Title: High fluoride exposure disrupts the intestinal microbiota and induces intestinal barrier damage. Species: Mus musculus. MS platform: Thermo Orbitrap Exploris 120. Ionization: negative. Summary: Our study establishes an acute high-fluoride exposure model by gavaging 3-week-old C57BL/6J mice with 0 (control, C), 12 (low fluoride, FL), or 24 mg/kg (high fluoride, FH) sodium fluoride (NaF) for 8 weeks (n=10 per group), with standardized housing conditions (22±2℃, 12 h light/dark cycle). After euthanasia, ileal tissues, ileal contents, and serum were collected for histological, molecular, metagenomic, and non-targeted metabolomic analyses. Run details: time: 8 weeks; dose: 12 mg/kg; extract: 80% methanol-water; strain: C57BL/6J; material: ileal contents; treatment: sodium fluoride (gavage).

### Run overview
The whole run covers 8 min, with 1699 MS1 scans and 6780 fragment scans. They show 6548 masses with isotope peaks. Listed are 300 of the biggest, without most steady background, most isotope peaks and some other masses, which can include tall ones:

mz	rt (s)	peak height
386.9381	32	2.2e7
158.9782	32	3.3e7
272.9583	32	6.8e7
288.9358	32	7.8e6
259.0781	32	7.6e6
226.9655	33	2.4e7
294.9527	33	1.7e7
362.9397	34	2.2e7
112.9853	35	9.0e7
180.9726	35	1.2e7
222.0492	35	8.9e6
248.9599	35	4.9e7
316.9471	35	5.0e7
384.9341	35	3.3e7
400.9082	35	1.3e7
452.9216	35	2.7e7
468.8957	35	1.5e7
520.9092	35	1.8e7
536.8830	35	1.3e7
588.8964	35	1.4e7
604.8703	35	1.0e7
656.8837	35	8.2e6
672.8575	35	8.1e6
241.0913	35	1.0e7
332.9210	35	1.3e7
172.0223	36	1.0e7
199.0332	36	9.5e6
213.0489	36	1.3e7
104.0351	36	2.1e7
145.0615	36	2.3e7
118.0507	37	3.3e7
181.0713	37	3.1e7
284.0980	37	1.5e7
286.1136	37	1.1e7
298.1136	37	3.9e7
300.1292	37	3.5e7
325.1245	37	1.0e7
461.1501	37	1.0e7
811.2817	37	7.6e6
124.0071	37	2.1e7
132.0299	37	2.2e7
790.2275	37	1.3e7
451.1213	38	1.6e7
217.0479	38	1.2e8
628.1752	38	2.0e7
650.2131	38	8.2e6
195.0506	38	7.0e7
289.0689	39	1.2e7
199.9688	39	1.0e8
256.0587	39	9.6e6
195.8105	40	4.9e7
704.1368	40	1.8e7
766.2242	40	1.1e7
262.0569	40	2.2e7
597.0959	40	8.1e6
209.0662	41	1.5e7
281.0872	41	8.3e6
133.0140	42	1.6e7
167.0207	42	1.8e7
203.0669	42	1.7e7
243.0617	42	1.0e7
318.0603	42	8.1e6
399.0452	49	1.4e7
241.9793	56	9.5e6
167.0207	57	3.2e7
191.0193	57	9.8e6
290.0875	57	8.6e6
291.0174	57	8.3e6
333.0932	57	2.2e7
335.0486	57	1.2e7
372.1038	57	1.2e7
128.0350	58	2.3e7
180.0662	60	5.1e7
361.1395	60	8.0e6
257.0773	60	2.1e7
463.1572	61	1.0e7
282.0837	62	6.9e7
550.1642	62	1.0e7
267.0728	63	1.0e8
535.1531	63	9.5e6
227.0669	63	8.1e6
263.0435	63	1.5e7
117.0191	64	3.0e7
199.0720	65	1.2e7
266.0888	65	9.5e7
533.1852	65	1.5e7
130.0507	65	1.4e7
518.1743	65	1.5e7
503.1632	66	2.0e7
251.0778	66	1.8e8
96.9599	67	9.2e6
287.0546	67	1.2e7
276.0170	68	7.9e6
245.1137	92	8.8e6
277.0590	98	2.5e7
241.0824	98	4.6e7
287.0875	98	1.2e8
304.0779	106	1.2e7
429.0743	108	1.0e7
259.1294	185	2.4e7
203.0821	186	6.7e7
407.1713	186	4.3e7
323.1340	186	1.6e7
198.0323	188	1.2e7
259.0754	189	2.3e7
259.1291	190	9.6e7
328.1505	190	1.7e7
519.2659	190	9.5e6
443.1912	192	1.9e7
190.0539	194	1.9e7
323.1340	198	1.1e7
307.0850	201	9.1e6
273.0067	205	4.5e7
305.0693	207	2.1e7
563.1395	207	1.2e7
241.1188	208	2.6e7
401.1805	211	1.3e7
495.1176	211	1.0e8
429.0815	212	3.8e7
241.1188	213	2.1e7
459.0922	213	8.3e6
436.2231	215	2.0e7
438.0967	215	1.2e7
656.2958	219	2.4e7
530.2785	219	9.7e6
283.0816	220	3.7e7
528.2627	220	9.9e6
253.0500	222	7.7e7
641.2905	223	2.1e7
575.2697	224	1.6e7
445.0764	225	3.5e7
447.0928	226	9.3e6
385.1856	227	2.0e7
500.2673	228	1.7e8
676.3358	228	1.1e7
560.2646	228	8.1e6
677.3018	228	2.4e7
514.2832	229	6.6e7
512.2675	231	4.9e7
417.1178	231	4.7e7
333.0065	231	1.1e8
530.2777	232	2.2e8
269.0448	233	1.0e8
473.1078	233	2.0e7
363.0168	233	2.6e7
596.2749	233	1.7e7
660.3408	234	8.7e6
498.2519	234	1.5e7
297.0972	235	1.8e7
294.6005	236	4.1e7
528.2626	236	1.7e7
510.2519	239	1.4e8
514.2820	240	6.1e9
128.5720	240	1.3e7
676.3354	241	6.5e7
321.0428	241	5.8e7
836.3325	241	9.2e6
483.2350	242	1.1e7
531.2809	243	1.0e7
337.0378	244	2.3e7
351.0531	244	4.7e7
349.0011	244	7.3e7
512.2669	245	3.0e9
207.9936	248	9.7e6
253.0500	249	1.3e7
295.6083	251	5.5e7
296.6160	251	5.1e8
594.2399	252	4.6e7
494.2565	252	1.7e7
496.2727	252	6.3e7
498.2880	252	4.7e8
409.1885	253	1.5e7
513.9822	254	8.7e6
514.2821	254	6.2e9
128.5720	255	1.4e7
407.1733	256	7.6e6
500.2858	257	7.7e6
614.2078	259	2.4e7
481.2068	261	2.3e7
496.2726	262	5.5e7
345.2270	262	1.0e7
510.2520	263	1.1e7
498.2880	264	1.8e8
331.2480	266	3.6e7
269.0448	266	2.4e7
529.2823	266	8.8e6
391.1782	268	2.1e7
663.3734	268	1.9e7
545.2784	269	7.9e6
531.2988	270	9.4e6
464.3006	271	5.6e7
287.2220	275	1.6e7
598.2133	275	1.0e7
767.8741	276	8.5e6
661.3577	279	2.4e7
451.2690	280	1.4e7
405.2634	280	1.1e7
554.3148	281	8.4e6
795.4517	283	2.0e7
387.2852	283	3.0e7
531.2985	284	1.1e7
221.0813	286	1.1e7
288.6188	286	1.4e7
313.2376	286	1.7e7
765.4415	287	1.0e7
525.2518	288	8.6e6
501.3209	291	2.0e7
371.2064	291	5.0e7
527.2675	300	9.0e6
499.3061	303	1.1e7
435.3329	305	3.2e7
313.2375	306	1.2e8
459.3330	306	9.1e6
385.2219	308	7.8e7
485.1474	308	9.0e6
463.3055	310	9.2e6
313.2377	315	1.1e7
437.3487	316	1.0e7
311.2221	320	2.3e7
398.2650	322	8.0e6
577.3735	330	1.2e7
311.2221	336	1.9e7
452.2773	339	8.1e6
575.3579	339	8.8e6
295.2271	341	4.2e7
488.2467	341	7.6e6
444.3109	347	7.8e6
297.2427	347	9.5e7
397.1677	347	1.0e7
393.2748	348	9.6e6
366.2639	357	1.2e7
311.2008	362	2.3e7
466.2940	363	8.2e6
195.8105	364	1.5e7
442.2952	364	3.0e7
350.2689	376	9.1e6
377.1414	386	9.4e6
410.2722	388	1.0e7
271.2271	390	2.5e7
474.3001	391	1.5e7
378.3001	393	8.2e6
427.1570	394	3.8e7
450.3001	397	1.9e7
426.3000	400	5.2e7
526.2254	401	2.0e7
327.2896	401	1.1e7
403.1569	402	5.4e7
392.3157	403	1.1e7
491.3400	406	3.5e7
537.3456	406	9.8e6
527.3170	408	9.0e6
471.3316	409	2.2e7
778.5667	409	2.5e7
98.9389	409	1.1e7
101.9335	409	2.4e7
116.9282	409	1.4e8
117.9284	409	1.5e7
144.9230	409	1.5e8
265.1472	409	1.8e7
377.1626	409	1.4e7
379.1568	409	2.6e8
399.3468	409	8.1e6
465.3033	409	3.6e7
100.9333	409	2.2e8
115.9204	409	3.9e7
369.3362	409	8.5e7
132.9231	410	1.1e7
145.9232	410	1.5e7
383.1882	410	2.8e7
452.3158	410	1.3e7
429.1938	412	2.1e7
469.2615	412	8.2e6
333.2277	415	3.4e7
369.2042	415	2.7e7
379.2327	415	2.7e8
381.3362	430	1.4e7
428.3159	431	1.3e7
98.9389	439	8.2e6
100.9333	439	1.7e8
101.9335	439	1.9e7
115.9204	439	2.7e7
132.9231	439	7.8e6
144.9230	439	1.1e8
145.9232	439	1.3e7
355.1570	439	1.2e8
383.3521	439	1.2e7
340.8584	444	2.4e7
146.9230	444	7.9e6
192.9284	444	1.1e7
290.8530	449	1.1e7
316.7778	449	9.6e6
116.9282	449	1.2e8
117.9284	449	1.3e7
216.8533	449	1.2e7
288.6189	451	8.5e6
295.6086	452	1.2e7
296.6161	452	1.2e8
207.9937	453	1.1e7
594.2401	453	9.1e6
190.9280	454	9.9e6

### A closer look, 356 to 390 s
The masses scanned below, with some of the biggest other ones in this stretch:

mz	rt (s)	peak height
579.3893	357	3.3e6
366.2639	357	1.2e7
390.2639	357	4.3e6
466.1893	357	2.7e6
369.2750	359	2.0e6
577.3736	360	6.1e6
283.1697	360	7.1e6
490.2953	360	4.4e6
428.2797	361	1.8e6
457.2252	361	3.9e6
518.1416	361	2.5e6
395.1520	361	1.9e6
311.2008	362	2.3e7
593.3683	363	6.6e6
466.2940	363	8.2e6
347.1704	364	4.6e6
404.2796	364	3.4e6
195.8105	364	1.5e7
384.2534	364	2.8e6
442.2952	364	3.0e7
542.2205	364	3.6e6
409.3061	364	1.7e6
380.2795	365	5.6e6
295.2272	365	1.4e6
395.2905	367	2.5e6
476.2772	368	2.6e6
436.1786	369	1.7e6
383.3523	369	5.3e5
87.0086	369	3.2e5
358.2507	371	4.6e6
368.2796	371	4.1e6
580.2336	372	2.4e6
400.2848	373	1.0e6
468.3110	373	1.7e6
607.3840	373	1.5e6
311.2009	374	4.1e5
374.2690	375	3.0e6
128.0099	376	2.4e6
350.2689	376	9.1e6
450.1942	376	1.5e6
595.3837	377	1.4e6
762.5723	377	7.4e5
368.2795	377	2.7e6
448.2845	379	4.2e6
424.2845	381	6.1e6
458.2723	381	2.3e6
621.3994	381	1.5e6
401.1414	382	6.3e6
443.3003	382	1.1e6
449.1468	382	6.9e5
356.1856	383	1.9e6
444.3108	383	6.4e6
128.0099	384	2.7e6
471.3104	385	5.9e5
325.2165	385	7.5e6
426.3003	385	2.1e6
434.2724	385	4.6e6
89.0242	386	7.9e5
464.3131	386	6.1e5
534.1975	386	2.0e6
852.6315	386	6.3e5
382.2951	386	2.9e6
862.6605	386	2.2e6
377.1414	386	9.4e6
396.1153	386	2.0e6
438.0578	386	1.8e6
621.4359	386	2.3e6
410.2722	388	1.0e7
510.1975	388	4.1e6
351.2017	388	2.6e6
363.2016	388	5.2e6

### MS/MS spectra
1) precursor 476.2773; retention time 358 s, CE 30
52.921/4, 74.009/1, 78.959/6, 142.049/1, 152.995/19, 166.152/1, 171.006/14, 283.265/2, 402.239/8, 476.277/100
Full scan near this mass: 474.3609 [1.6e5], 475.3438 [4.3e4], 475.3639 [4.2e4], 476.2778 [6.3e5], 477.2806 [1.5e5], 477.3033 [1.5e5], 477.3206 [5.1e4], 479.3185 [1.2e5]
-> Composition C23H43NO7P-; not identified further. Likely class: Glycerophospholipids.
Fragment ions:
- 78.959 O3P-
- 152.995 C3H6O5P-
- 171.006 C3H8O6P-
- 402.239 C20H37NO5P- loss of C3H6O2
- 476.277 C23H43NO7P- precursor

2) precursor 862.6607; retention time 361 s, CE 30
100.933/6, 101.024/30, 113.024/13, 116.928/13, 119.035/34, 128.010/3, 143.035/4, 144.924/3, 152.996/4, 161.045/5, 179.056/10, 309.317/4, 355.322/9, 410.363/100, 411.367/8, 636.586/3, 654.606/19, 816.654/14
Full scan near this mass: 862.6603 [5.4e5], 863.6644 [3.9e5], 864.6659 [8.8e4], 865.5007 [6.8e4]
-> Composition C47H92NO12-; not identified further.
Fragment ions:
- 101.024 C4H5O3-
- 113.024 C5H5O3-
- 119.035 C4H7O4-
- 143.035 C6H7O4-
- 161.045 C6H9O5-
- 179.056 C6H11O6-
- 355.322 C22H43O3-
- 410.363 C25H48NO3-
- 816.654 C46H90NO10- loss of CH2O2

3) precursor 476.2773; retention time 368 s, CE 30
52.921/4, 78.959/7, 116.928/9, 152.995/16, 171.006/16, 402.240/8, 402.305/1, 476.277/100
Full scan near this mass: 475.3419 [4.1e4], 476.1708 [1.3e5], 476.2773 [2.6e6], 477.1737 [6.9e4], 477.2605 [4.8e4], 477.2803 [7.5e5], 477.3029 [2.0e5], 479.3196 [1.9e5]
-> Composition C23H43NO7P-; not identified further. Likely class: Glycerophospholipids.
Fragment ions:
- 78.959 O3P-
- 152.995 C3H6O5P-
- 171.006 C3H8O6P-
- 402.240 C20H37NO5P- loss of C3H6O2
- 476.277 C23H43NO7P- precursor

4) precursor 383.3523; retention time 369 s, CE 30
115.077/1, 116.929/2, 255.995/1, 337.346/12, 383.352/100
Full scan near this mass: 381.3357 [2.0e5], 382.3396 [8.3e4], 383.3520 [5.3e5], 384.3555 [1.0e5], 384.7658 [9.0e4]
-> Composition C24H47O3-; not identified further.
Fragment ions:
- 115.077 C6H11O2-
- 337.346 C23H45O- loss of CH2O2
- 383.352 C24H47O3- precursor

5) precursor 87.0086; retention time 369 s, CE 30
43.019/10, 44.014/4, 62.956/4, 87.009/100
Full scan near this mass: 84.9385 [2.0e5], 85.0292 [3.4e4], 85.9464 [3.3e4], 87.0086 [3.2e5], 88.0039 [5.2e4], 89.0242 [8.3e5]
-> Composition C3H3O3-; not identified further.
Fragment ions:
- 43.019 C2H3O- loss of CO2
- 87.009 C3H3O3- precursor

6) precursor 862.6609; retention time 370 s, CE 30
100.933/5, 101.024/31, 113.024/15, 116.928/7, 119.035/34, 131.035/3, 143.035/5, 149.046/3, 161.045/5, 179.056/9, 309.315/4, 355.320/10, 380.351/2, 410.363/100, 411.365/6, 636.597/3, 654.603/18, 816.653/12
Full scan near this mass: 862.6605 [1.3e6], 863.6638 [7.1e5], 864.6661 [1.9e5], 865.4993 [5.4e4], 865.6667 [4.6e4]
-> Composition C47H92NO12-; not identified further.
Fragment ions:
- 101.024 C4H5O3-
- 113.024 C5H5O3-
- 119.035 C4H7O4-
- 143.035 C6H7O4-
- 161.045 C6H9O5-
- 179.056 C6H11O6-
- 309.315 C21H41O-
- 355.320 C22H43O3-
- 410.363 C25H48NO3-
- 654.603 C40H80NO5-

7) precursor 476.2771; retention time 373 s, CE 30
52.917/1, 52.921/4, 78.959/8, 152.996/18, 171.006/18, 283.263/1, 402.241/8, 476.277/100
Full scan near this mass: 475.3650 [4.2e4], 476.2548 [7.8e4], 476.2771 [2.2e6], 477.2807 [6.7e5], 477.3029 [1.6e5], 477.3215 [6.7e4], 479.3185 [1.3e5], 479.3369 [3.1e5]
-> Composition C23H43NO7P-; not identified further. Likely class: Glycerophospholipids.
Fragment ions:
- 78.959 O3P-
- 152.996 C3H6O5P-
- 171.006 C3H8O6P-
- 402.241 C20H37NO5P- loss of C3H6O2
- 476.277 C23H43NO7P- precursor

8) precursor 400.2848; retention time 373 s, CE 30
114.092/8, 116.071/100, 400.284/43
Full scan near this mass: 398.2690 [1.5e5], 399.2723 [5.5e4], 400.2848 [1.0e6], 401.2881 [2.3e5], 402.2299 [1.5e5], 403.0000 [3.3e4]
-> Likely formula C25H39NO3 ([M-H]-, ion C25H38NO3-).
Fragment ions:
- 114.092 C6H12NO-
- 116.071 C5H10NO2-
- 400.284 C25H38NO3- precursor

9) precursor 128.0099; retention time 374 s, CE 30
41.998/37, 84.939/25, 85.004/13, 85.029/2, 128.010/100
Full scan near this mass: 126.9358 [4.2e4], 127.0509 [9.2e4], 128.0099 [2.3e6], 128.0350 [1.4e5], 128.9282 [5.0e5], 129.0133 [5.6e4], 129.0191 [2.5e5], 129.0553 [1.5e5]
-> Composition C3H2N3O3-; not identified further.
Fragment ions:
- 41.998 CNO- loss of C2H2N2O2
- 85.004 C2HN2O2- loss of HNCO
- 128.010 C3H2N3O3- precursor

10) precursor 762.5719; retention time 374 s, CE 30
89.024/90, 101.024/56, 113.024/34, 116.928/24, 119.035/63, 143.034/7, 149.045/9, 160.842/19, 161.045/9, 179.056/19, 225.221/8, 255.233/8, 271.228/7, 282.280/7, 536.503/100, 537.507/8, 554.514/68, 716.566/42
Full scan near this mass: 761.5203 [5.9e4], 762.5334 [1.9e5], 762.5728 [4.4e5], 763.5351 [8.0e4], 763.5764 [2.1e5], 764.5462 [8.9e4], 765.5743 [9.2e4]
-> Composition C41H80NO11-; not identified further.
Fragment ions:
- 89.024 C3H5O3-
- 101.024 C4H5O3-
- 113.024 C5H5O3-
- 119.035 C4H7O4-
- 143.034 C6H7O4-
- 149.045 C5H9O5-
- 161.045 C6H9O5-
- 179.056 C6H11O6-
- 225.221 C15H29O-
- 255.233 C16H31O2-
- 271.228 C16H31O3-
- 282.280 C18H36NO-
- 536.503 C34H66NO3-
- 554.514 C34H68NO4-
- 716.566 C40H78NO9- loss of CH2O2

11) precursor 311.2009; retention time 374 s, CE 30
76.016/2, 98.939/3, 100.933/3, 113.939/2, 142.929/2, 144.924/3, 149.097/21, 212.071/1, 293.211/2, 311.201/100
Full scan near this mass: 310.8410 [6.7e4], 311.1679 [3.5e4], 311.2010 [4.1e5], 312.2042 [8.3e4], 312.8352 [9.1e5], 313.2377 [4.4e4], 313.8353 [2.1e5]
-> Likely formula C21H28O2 ([M-H]-, ion C21H27O2-). Likely class: Benzene and substituted derivatives.
Fragment ions:
- 149.097 C10H13O- loss of C11H14O
- 311.201 C21H27O2- precursor
Chance of each structure for C21H28O2 [M-H]-:
- 2-[(3,5-diethyl-2-hydroxyphenyl)methyl]-4,6-diethylphenol, CCc1cc(CC)c(O)c(Cc2cc(CC)cc(CC)c2O)c1 (0.10)
- 4-tert-butyl-2-[(5-tert-butyl-2-hydroxyphenyl)methyl]phenol, CC(C)(C)c1ccc(O)c(Cc2cc(C(C)(C)C)ccc2O)c1 (0.07)
- 2-tert-butyl-6-[(3-tert-butyl-2-hydroxyphenyl)methyl]phenol, CC(C)(C)c1cccc(Cc2cccc(C(C)(C)C)c2O)c1O (0.05)
- 2-tert-butyl-4-[(3-tert-butyl-4-hydroxyphenyl)methyl]phenol, CC(C)(C)c1cc(Cc2ccc(O)c(C(C)(C)C)c2)ccc1O (0.04)
- Cc1cc(O)c(C(C)C)cc1Cc1cc(C(C)C)c(O)cc1C (0.04)
- none of these (0.70)

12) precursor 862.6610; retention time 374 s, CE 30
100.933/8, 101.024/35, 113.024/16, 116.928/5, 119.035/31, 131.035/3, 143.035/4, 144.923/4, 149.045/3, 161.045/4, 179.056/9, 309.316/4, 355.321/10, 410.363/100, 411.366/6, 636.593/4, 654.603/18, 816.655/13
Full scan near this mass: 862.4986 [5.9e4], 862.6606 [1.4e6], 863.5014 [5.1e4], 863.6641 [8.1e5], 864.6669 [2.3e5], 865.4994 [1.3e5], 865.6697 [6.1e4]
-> Composition C47H92NO12-; not identified further.
Fragment ions:
- 101.024 C4H5O3-
- 113.024 C5H5O3-
- 119.035 C4H7O4-
- 143.035 C6H7O4-
- 179.056 C6H11O6-
- 309.316 C21H41O-
- 355.321 C22H43O3-
- 410.363 C25H48NO3-
- 654.603 C40H80NO5-
- 816.655 C46H90NO10- loss of CH2O2

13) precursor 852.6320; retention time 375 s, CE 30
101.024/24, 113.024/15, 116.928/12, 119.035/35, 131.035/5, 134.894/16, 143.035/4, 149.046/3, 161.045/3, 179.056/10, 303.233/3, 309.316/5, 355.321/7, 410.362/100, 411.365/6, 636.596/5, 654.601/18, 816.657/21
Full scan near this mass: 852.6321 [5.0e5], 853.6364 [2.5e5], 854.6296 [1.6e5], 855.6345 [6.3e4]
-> [M+Cl]- of HexCer 40:0;O4, C46H91NO10.
Fragment ions:
- 101.024 C4H5O3-
- 113.024 C5H5O3-
- 119.035 C4H7O4-
- 131.035 C5H7O4-
- 179.056 C6H11O6-
- 309.316 C21H41O-
- 355.321 C22H43O3-
- 410.362 C25H48NO3-
- 654.601 C40H80NO5- loss of C6H11ClO5
- 816.657 C46H90NO10- loss of HCl

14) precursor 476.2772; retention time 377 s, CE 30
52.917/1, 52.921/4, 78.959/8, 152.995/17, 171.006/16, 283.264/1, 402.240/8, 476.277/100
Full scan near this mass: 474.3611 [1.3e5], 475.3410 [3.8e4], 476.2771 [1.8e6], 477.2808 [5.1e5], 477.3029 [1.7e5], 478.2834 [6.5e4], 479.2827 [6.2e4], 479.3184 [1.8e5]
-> Composition C23H43NO7P-; not identified further. Likely class: Glycerophospholipids.
Fragment ions:
- 78.959 O3P-
- 152.995 C3H6O5P-
- 171.006 C3H8O6P-
- 402.240 C20H37NO5P- loss of C3H6O2
- 476.277 C23H43NO7P- precursor

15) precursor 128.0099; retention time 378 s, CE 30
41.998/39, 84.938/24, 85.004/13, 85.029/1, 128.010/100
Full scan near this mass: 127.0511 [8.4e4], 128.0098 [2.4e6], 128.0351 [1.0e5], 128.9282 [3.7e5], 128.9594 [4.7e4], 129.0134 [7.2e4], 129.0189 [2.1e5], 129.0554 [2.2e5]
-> Composition C3H2N3O3-; not identified further.
Fragment ions:
- 41.998 CNO- loss of C2H2N2O2
- 85.004 C2HN2O2- loss of HNCO
- 128.010 C3H2N3O3- precursor

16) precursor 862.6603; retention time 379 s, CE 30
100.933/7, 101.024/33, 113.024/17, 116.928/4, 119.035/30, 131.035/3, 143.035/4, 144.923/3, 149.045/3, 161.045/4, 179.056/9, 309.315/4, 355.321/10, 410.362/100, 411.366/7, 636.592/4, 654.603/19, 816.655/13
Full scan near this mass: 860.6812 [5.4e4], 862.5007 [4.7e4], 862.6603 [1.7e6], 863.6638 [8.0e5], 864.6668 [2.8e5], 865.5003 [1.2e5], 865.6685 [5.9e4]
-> Comes out with scan 13, and together they fit one molecule, C46H91NO10, as [M+Cl]- there and [M+HCOO]- here. That would make the ion C47H92NO12-.
Fragment ions:
- 101.024 C4H5O3-
- 113.024 C5H5O3-
- 119.035 C4H7O4-
- 143.035 C6H7O4-
- 161.045 C6H9O5-
- 179.056 C6H11O6-
- 309.315 C21H41O-
- 355.321 C22H43O3-
- 410.362 C25H48NO3-
- 654.603 C40H80NO5-
- 816.655 C46H90NO10- loss of CH2O2

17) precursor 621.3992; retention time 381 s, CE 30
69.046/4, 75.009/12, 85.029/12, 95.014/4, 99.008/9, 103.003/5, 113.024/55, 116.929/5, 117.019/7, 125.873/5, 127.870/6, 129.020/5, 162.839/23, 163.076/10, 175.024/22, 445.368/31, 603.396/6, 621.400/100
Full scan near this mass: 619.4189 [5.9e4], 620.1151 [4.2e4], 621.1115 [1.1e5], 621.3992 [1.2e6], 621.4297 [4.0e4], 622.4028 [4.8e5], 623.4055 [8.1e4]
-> Composition C35H57O9-; not identified further.
Fragment ions:
- 75.009 C2H3O3-
- 85.029 C4H5O2-
- 95.014 C5H3O2-
- 99.008 C4H3O3-
- 103.003 C3H3O4-
- 113.024 C5H5O3-
- 117.019 C4H5O4-
- 129.020 C5H5O4-
- 163.076 C10H11O2-
- 175.024 C6H7O6-
- 445.368 C29H49O3- loss of C6H8O6
- 621.400 C35H57O9- precursor

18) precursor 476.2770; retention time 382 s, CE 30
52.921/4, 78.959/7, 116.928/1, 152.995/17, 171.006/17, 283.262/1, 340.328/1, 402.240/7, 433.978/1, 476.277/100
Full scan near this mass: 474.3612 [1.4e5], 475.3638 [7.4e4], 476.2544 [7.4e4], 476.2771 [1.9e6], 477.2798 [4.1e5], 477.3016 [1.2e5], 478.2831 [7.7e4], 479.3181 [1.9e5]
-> Composition C23H43NO7P-; not identified further.
Fragment ions:
- 78.959 O3P-
- 152.995 C3H6O5P-
- 171.006 C3H8O6P-
- 402.240 C20H37NO5P- loss of C3H6O2
- 476.277 C23H43NO7P- precursor

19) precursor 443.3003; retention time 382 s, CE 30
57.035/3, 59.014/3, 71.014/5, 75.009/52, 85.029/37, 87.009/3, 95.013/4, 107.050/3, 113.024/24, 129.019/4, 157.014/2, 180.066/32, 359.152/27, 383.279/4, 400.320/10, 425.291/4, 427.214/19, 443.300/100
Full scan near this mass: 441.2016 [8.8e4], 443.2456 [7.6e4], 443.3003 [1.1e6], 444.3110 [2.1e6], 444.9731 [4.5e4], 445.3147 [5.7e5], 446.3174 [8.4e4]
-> Likely formula C24H44O7 ([M-H]-, ion C24H43O7-).
Fragment ions:
- 57.035 C3H5O-
- 59.014 C2H3O2-
- 71.014 C3H3O2-
- 75.009 C2H3O3-
- 85.029 C4H5O2-
- 87.009 C3H3O3-
- 95.013 C5H3O2-
- 107.050 C7H7O-
- 113.024 C5H5O3-
- 129.019 C5H5O4-
- 157.014 C6H5O5-
- 383.279 C22H39O5- loss of C2H4O2
- 425.291 C24H41O6- loss of H2O
- 443.300 C24H43O7- precursor
Chance of each structure for C24H44O7 [M-H]-:
- CCCCCCCCC=CCCCCCCCCOC1OC(C(=O)O)C(O)C(O)C1O (in silico) (0.15)
- none of these (0.85)

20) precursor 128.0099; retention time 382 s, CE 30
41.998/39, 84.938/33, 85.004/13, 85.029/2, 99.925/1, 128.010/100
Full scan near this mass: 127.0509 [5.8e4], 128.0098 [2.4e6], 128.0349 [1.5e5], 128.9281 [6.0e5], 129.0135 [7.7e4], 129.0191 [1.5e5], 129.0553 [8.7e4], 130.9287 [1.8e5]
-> Composition C3H2N3O3-; not identified further.
Fragment ions:
- 41.998 CNO- loss of C2H2N2O2
- 85.004 C2HN2O2- loss of HNCO
- 128.010 C3H2N3O3- precursor

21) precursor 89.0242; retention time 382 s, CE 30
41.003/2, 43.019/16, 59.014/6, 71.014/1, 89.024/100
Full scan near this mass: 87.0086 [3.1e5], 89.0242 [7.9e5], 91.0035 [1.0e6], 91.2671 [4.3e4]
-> Composition C3H5O3-; not identified further.
Fragment ions:
- 41.003 C2HO- loss of CH4O2
- 43.019 C2H3O- loss of CH2O2
- 59.014 C2H3O2- loss of CH2O
- 71.014 C3H3O2- loss of H2O
- 89.024 C3H5O3- precursor

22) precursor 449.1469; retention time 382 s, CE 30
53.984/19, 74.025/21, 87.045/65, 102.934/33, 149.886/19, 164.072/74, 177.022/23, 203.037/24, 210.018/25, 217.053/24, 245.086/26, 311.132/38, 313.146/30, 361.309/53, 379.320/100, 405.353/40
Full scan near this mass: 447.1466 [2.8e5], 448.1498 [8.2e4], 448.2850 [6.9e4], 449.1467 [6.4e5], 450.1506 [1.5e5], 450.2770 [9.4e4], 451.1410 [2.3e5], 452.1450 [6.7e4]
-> Small ions: 87.045 C4H7O2-, 74.025 C2H4NO2-. Possible markers: 74.025 (glycinate).

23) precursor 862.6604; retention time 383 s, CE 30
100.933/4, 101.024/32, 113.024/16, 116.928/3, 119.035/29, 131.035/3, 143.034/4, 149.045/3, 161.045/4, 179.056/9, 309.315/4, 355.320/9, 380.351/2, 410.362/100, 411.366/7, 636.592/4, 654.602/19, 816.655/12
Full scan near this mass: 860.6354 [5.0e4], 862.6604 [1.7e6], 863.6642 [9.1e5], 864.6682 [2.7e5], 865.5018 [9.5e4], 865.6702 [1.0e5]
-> Comes out with scan 13, and together they fit one molecule, C46H91NO10, as [M+Cl]- there and [M+HCOO]- here. That would make the ion C47H92NO12-.
Fragment ions:
- 101.024 C4H5O3-
- 113.024 C5H5O3-
- 119.035 C4H7O4-
- 161.045 C6H9O5-
- 179.056 C6H11O6-
- 309.315 C21H41O-
- 355.320 C22H43O3-
- 410.362 C25H48NO3-
- 654.602 C40H80NO5-
- 816.655 C46H90NO10- loss of CH2O2

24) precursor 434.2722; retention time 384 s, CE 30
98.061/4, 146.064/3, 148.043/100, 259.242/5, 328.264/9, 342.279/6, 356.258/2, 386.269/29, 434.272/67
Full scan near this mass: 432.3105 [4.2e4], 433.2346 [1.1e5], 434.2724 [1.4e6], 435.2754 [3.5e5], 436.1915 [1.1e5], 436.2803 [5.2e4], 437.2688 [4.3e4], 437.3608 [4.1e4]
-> Likely formula C25H41NO3S ([M-H]-, ion C25H40NO3S-). Likely class: Carboxylic acids and derivatives.
Fragment ions:
- 148.043 C5H10NO2S-
- 259.242 C19H31- loss of C6H9NO3S
- 328.264 C22H34NO- loss of C3H6O2S
- 342.279 C23H36NO- loss of C2H4O2S
- 386.269 C24H36NO3- loss of CH4S
- 434.272 C25H40NO3S- precursor

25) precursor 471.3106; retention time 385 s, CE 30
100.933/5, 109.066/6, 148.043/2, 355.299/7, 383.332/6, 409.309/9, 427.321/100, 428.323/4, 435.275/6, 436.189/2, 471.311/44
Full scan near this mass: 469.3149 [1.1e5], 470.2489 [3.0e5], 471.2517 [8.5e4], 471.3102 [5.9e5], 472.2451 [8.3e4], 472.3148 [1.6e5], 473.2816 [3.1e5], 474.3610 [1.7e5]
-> Likely formula C29H44O5 ([M-H]-, ion C29H43O5-).
Fragment ions:
- 109.066 C7H9O-
- 355.299 C25H39O- loss of C4H4O4
- 383.332 C27H43O- loss of C2O4
- 427.321 C28H43O3- loss of CO2
- 471.311 C29H43O5- precursor

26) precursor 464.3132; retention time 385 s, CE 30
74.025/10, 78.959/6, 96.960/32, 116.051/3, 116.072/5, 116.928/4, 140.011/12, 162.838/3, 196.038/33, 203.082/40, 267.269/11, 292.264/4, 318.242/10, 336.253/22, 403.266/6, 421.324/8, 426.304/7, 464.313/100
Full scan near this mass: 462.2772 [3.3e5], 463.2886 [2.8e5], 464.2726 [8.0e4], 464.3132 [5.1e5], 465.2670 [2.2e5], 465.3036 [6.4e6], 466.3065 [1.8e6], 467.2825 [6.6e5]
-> Composition C23H47NO6P-; not identified further. A better scan would help confirm this.
Fragment ions:
- 74.025 C2H4NO2-
- 78.959 O3P-
- 116.051 C8H6N-
- 116.072 C5H10NO2-
- 140.011 C2H7NO4P-
- 196.038 C5H11NO5P-
- 267.269 C18H35O- loss of C5H12NO5P
- 292.264 C19H34NO-
- 318.242 C20H32NO2-
- 336.253 C20H34NO3-
- 464.313 C23H47NO6P- precursor

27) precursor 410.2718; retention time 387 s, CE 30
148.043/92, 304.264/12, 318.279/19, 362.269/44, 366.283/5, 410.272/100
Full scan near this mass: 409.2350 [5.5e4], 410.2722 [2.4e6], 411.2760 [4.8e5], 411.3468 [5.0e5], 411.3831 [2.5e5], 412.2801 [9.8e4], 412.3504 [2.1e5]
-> Composition C23H40NO3S-; not identified further.
Fragment ions:
- 148.043 C5H10NO2S-
- 304.264 C20H34NO- loss of C3H6O2S
- 318.279 C21H36NO- loss of C2H4O2S
- 362.269 C22H36NO3- loss of CH4S
- 366.283 C22H40NOS- loss of CO2
- 410.272 C23H40NO3S- precursor

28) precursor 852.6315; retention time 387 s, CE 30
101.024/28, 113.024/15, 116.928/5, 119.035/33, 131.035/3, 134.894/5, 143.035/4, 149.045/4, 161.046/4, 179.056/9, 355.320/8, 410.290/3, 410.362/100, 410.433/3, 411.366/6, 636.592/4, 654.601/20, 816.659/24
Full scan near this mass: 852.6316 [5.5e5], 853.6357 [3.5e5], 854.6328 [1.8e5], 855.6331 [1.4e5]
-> [M+Cl]- of HexCer 40:0;O4, C46H91NO10.
Fragment ions:
- 101.024 C4H5O3-
- 113.024 C5H5O3-
- 119.035 C4H7O4-
- 179.056 C6H11O6-
- 355.320 C22H43O3-
- 410.362 C25H48NO3-
- 636.592 C40H78NO4-

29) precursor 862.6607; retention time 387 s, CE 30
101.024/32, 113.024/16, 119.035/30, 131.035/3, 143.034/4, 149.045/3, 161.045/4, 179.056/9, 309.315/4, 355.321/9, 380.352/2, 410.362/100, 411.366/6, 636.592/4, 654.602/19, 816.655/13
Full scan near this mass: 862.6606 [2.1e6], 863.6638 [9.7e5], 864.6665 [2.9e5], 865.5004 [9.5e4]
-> This mass peaks at the same time as that of scan 13, and together they fit one molecule, C46H91NO10, as [M+Cl]- there and [M+HCOO]- here. That would make the ion C47H92NO12-.
Fragment ions:
- 101.024 C4H5O3-
- 113.024 C5H5O3-
- 119.035 C4H7O4-
- 143.034 C6H7O4-
- 179.056 C6H11O6-
- 309.315 C21H41O-
- 355.321 C22H43O3-
- 410.362 C25H48NO3-
- 654.602 C40H80NO5-
- 816.655 C46H90NO10- loss of CH2O2

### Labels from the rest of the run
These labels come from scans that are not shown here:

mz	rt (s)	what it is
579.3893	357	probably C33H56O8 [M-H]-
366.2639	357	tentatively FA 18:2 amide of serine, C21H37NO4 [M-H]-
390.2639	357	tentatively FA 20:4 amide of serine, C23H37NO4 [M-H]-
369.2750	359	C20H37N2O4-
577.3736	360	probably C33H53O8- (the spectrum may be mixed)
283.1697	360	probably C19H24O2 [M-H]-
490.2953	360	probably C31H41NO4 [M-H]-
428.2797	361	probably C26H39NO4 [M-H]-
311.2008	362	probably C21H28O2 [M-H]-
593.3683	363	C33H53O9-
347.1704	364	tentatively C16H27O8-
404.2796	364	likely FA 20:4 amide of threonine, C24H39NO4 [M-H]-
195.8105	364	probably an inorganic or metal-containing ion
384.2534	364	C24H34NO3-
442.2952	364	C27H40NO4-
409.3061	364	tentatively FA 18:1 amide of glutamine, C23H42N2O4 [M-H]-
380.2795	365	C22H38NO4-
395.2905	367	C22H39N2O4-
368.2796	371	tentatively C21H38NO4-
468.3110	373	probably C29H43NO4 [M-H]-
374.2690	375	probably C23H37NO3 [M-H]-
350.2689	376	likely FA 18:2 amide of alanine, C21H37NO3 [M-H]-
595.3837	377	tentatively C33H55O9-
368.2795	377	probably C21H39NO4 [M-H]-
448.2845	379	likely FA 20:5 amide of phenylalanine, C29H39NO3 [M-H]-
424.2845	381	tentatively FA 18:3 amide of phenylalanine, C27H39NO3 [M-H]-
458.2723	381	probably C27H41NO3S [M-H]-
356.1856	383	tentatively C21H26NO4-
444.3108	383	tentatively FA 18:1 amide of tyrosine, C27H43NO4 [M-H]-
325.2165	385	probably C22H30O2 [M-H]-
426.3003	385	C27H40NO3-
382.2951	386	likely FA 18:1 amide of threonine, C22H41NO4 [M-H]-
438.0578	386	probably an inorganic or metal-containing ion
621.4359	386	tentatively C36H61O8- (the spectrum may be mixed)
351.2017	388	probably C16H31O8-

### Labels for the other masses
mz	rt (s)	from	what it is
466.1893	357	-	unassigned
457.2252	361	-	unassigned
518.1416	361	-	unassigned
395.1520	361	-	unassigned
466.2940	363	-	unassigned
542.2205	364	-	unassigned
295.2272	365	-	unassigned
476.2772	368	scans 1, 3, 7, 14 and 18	C23H43NO7P-
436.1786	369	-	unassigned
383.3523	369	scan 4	C24H47O3-
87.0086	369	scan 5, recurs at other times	C3H3O3- (perhaps background, or a peak's tail)
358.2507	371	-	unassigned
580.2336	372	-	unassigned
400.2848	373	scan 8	probably C25H39NO3 [M-H]-
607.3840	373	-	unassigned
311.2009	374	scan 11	probably C21H28O2 [M-H]-
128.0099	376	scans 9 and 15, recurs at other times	C3H2N3O3- (perhaps background, or a peak's tail)
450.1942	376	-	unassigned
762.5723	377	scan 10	C41H80NO11-
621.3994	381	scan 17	C35H57O9-
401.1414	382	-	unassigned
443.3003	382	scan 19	probably C24H44O7 [M-H]-
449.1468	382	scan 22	unassigned
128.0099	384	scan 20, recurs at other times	C3H2N3O3- (perhaps background, or a peak's tail)
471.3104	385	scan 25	probably C29H44O5 [M-H]-
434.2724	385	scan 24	probably C25H41NO3S [M-H]-
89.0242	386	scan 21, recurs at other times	C3H5O3- (perhaps background, or a peak's tail)
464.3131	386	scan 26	probably C23H47NO6P-
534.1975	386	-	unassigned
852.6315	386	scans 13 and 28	HexCer 40:0;O4, C46H91NO10 [M+Cl]-
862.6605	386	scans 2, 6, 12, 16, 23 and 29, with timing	probably [M+HCOO]- of the molecule that gives 852.6315 (HexCer 40:0;O4)
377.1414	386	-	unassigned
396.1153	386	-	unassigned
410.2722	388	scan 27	C23H40NO3S-
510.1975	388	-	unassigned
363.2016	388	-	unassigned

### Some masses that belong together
- At 386 s, 2 masses probably come from one molecule, HexCer 40:0;O4 (C46H91NO10): 852.6315 [M+Cl]- and 862.6605 [M+HCOO]-.